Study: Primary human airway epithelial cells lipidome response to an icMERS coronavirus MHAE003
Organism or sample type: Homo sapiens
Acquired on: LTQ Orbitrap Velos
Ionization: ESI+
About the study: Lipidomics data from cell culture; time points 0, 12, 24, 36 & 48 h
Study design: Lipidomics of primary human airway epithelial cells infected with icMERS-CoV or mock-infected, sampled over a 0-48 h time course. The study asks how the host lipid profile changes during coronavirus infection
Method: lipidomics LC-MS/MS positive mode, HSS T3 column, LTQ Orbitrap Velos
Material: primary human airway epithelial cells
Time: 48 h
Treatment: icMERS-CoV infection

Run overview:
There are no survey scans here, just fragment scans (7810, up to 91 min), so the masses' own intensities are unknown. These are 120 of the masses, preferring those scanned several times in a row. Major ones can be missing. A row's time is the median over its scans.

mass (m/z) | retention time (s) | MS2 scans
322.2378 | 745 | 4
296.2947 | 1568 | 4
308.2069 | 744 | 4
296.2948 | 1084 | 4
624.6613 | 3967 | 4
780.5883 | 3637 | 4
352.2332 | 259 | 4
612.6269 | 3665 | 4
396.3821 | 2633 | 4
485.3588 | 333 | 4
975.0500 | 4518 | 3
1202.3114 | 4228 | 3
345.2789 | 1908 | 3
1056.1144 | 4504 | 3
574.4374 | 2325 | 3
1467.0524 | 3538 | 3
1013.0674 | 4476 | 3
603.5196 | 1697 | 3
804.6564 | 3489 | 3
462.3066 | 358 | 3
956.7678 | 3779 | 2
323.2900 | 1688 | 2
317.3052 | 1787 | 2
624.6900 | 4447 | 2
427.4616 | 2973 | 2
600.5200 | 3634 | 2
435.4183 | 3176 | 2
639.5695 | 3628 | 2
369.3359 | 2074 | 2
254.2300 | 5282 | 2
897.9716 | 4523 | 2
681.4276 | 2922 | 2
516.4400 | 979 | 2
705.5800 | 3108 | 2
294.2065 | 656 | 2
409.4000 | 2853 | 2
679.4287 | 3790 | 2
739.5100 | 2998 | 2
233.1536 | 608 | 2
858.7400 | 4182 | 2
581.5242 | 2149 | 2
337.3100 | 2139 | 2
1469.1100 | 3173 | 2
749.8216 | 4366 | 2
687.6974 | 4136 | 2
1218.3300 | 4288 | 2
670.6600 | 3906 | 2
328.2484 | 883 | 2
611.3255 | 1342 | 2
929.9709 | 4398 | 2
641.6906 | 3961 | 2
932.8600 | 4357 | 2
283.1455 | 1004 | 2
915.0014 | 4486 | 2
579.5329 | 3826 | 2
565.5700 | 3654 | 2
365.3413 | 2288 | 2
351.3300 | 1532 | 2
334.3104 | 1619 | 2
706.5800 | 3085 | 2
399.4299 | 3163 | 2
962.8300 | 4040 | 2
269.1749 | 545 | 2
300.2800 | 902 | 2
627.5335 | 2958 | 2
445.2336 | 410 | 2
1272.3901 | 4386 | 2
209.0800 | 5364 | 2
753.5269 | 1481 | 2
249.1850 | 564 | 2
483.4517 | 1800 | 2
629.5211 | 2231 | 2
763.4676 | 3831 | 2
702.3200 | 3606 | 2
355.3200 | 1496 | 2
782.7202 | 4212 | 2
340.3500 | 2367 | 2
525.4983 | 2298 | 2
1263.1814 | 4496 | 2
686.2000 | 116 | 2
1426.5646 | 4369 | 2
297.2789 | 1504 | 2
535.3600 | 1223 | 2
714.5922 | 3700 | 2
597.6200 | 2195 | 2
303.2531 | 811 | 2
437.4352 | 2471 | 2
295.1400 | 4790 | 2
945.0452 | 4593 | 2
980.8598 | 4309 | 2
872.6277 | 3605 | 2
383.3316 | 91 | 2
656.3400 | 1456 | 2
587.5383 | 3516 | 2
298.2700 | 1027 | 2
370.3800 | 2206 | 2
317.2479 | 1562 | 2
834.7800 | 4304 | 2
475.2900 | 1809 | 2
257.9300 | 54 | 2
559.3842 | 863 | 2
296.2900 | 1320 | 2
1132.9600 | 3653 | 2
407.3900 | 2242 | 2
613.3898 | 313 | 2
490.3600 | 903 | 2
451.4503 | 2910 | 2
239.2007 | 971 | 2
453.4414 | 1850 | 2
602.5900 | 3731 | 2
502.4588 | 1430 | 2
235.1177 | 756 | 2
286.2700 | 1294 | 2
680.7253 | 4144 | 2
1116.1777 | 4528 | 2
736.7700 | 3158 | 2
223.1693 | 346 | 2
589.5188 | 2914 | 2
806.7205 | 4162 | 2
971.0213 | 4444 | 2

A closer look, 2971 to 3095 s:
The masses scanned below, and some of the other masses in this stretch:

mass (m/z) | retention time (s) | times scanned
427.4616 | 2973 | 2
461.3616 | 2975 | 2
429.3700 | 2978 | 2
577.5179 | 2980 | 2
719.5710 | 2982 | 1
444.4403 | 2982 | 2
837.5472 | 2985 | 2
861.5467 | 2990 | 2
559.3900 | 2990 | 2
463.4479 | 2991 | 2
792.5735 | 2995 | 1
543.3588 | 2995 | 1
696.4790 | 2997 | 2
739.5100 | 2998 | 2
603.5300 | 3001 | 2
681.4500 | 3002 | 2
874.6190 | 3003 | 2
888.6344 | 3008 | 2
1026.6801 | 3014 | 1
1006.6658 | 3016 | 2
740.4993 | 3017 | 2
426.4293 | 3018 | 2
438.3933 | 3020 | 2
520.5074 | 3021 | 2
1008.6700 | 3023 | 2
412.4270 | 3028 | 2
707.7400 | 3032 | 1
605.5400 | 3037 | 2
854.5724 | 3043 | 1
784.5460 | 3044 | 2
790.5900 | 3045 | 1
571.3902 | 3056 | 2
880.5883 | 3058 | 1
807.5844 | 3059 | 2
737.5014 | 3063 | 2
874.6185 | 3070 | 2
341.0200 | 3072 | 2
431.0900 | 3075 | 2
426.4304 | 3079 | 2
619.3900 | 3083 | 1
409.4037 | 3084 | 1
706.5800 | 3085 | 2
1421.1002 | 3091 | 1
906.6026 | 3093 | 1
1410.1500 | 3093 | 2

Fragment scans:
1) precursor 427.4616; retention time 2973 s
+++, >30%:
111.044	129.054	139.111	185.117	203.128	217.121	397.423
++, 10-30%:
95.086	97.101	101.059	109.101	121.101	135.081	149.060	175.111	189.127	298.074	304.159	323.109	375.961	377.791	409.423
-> Low-mass fragments fit 135.081 C9H11O+, 97.101 C7H13+, 95.086 C7H11+.

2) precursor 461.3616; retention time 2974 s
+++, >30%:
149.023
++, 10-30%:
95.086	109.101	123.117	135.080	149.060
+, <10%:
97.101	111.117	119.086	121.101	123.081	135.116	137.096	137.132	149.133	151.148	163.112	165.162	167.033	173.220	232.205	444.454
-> Ion C29H49O4+, likely [M+H]+ of C29H48O4; structure open. Likely class: Benzene and substituted derivatives.
Possible structures for C29H48O4 [M+H]+ (probability): 1-O-decyl 2-O-undecyl benzene-1,2-dicarboxylate, CCCCCCCCCCCOC(=O)c1ccccc1C(=O)OCCCCCCCCCC (19%); 2-henicosoxycarbonylbenzoic acid, CCCCCCCCCCCCCCCCCCCCCOC(=O)c1ccccc1C(=O)O (7%); 1-O-decyl 2-O-(9-methyldecyl) benzene-1,2-dicarboxylate, CCCCCCCCCCOC(=O)c1ccccc1C(=O)OCCCCCCCCC(C)C (3%); not listed (71%)
Fragment ions: 95.086 C7H11+; 97.101 C7H13+; 109.101 C8H13+; 111.117 C8H15+; 121.101 C9H13+; 123.117 C9H15+; 135.080 C9H11O+; 137.096 C9H13O+; 137.132 C10H17+; 149.023 C8H5O3+; 149.060 C9H9O2+; 151.148 C11H19+; 163.112 C11H15O+

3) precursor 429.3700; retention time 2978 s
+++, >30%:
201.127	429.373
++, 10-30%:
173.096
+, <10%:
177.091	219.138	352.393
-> Tentative composition C29H49O2+.
Fragment ions: 173.096 C12H13O+; 177.091 C11H13O2+; 201.127 C14H17O+; 219.138 C14H19O2+; 429.373 C29H49O2+ (precursor)

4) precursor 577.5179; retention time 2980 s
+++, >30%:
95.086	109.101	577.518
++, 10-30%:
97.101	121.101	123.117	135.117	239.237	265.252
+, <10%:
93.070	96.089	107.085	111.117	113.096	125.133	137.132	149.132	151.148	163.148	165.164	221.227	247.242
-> The ion is C37H69O4+. Likely class: Glycerolipids.
Fragment ions: 93.070 C7H9+; 95.086 C7H11+; 97.101 C7H13+; 107.085 C8H11+; 109.101 C8H13+; 111.117 C8H15+; 113.096 C7H13O+; 121.101 C9H13+; 123.117 C9H15+; 125.133 C9H17+; 135.117 C10H15+; 137.132 C10H17+; 149.132 C11H17+; 151.148 C11H19+; 163.148 C12H19+; 165.164 C12H21+; 221.227 C16H29+; 239.237 C16H31O+; 247.242 C18H31+; 265.252 C18H33O+; 577.518 C37H69O4+ (precursor)

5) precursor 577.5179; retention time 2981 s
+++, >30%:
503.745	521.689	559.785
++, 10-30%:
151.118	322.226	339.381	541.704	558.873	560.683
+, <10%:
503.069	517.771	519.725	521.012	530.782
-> The ion is C37H69O4+. This scan alone may not settle the call.

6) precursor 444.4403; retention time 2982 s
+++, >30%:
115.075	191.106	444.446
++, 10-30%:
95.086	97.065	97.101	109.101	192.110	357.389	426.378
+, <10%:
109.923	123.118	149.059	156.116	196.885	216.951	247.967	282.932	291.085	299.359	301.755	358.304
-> Tentative composition C27H58NO3+.

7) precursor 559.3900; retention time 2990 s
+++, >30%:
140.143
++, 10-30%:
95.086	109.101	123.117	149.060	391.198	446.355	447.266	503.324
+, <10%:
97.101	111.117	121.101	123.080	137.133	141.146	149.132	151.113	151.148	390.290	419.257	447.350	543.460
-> Low-mass fragments fit 151.148 C11H19+, 140.143 C9H18N+, 137.133 C10H17+, 123.117 C9H15+, 121.101 C9H13+, 111.117 C8H15+, 109.101 C8H13+, 97.101 C7H13+, 95.086 C7H11+.

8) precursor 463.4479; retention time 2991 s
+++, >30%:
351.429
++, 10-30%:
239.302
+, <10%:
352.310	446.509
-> Tentative composition C27H55N6+. This scan alone may not settle the call.

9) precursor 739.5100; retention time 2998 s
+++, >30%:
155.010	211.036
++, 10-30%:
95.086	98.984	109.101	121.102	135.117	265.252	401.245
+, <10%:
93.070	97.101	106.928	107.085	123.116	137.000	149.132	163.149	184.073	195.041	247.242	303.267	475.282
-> Tentative formulas, best first: C38H76O11P+ 0.17; C43H72NaO8+ 0.09. Low-mass fragments fit 149.132 C11H17+, 135.117 C10H15+, 121.102 C9H13+, 109.101 C8H13+, 97.101 C7H13+, 95.086 C7H11+, 93.070 C7H9+.

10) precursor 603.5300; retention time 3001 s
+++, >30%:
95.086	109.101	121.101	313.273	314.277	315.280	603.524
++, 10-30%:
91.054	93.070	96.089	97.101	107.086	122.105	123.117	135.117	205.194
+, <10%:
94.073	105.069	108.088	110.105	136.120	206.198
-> Low-mass fragments fit 135.117 C10H15+, 123.117 C9H15+, 121.101 C9H13+, 109.101 C8H13+, 107.086 C8H11+, 105.069 C8H9+, 97.101 C7H13+, 95.086 C7H11+, 93.070 C7H9+, 91.054 C7H7+. Commonly read as 91.054 (benzyl or tropylium), though other structures fit.

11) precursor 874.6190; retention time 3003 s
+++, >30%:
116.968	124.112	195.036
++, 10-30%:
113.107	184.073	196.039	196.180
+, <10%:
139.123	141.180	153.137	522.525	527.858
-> Low-mass fragments fit 139.123 C8H15N2+, 124.112 C8H14N+, 113.107 C6H13N2+.

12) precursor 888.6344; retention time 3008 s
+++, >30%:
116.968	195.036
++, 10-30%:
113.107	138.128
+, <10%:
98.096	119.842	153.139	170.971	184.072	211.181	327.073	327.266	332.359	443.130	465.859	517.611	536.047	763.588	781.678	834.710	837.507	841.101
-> Low-mass fragments fit 153.139 C9H17N2+, 138.128 C9H16N+, 113.107 C6H13N2+, 98.096 C6H12N+.

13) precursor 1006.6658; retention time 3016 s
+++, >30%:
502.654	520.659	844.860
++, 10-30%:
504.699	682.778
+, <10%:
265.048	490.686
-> The ion is C52H96NO17+. This scan alone may not settle the call. Much of the strong signal is not assigned to this ion.

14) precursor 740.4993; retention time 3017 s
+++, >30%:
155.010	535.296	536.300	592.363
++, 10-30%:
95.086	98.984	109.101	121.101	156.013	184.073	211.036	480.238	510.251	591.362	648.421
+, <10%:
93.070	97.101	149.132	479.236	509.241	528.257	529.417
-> Low-mass fragments fit 149.132 C11H17+, 121.101 C9H13+, 109.101 C8H13+, 97.101 C7H13+, 95.086 C7H11+, 93.070 C7H9+.

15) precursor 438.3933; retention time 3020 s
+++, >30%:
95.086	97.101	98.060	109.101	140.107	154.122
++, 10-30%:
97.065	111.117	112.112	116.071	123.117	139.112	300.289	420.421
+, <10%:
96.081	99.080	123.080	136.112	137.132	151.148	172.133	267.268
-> Ion C27H52NO3+, likely [M+H]+ of C27H51NO3; structure open.
Possible structures for C27H51NO3 [M+H]+ (probability): CCCCCCCCCCCCCCCCCC(=O)ON1C(C)(C)CC(=O)CC1(C)C (in silico) (17%); not listed (83%)
Fragment ions: 95.086 C7H11+; 96.081 C6H10N+; 97.065 C6H9O+; 97.101 C7H13+; 98.060 C5H8NO+; 99.080 C6H11O+; 109.101 C8H13+; 111.117 C8H15+; 112.112 C7H14N+; 116.071 C5H10NO2+; 123.080 C8H11O+; 123.117 C9H15+; 136.112 C9H14N+; 137.132 C10H17+; 139.112 C9H15O+; 140.107 C8H14NO+; 154.122 C9H16NO+; 267.268 C18H35O+; 300.289 C18H38NO2+

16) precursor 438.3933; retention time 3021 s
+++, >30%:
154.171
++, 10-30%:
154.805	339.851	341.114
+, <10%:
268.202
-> Tentative composition C27H52NO3+.
Possible structures for C27H48O3 [M+NH4]+ (probability): Cholestane-3,5,6-triol, CC(C)CCCC(C)C1CCC2C3CC(O)C4(O)CC(O)CCC4(C)C3CCC12C (33%); 5beta-cholestane-3alpha,7alpha,12alpha-triol, CC(C)CCCC(C)C1CCC2C3C(O)CC4CC(O)CCC4(C)C3CC(O)C12C (6%); not listed (61%)

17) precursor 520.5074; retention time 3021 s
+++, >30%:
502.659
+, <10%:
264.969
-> Tentative composition C34H66NO2+. Much of the strong signal is not assigned to this ion.

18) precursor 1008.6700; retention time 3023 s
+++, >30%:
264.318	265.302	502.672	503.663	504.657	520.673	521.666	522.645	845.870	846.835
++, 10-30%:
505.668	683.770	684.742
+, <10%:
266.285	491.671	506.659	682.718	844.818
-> Tentative composition C52H96NO17+. What was isolated is the M+2 isotope of that ion.

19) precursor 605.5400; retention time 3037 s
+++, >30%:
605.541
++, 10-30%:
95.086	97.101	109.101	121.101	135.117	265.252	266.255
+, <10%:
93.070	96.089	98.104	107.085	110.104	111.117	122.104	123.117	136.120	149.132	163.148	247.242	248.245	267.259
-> Low-mass fragments fit 163.148 C12H19+, 149.132 C11H17+, 135.117 C10H15+, 123.117 C9H15+, 121.101 C9H13+, 111.117 C8H15+, 109.101 C8H13+, 107.085 C8H11+, 97.101 C7H13+, 95.086 C7H11+, 93.070 C7H9+.

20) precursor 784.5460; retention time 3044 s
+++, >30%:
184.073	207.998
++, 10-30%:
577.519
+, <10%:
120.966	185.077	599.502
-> Ion C43H79NO9P+, likely [M+H]+ of C43H78NO9P; structure open. Likely class: Glycerophospholipids.
Fragment ions: 184.073 C5H15NO4P+; 577.519 C37H69O4+; 599.502 C39H67O4+

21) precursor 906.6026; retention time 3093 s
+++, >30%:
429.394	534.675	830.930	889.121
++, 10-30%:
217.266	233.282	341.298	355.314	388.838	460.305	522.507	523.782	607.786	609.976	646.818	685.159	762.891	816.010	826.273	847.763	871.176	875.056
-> Tentative composition C47H89NO13P+. Much of the strong signal is not assigned to this ion.

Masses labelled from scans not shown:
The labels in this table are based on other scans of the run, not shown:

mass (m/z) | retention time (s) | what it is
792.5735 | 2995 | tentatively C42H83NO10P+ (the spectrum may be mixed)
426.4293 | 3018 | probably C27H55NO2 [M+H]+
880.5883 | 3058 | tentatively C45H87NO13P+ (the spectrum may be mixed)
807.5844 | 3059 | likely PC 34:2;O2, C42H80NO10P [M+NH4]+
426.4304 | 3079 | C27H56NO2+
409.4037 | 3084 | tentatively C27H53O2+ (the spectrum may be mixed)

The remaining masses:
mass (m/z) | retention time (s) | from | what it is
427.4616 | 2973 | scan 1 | unknown
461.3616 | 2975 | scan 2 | probably C29H48O4 [M+H]+
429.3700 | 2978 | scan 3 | tentatively C29H49O2+
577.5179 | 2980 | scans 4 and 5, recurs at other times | C37H69O4+ (perhaps background, or a peak's tail)
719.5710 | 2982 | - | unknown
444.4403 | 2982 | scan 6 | tentatively C27H58NO3+
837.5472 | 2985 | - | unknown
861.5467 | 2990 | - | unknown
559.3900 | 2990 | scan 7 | unknown
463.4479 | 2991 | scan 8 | tentatively C27H55N6+
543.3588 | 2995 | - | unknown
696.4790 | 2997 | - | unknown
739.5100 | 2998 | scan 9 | unknown
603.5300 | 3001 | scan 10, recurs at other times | unknown (perhaps background, or a peak's tail)
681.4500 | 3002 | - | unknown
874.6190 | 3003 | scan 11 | unknown
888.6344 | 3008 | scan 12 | unknown
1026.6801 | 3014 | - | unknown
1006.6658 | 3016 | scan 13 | probably C52H96NO17+ (the spectrum may be mixed)
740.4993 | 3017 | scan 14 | unknown
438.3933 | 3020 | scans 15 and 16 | probably C27H51NO3 [M+H]+
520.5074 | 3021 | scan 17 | tentatively C34H66NO2+ (the spectrum may be mixed)
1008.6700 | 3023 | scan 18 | perhaps an isotope peak of C52H96NO17+
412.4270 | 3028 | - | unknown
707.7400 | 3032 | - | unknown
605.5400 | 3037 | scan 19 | unknown
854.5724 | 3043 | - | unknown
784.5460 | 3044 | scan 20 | probably C43H78NO9P [M+H]+
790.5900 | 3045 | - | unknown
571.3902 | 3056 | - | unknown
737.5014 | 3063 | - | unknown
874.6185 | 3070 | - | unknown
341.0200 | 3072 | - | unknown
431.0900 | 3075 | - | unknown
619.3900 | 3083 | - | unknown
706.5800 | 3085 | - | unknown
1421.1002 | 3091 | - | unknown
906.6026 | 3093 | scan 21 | tentatively C47H89NO13P+ (the spectrum may be mixed)
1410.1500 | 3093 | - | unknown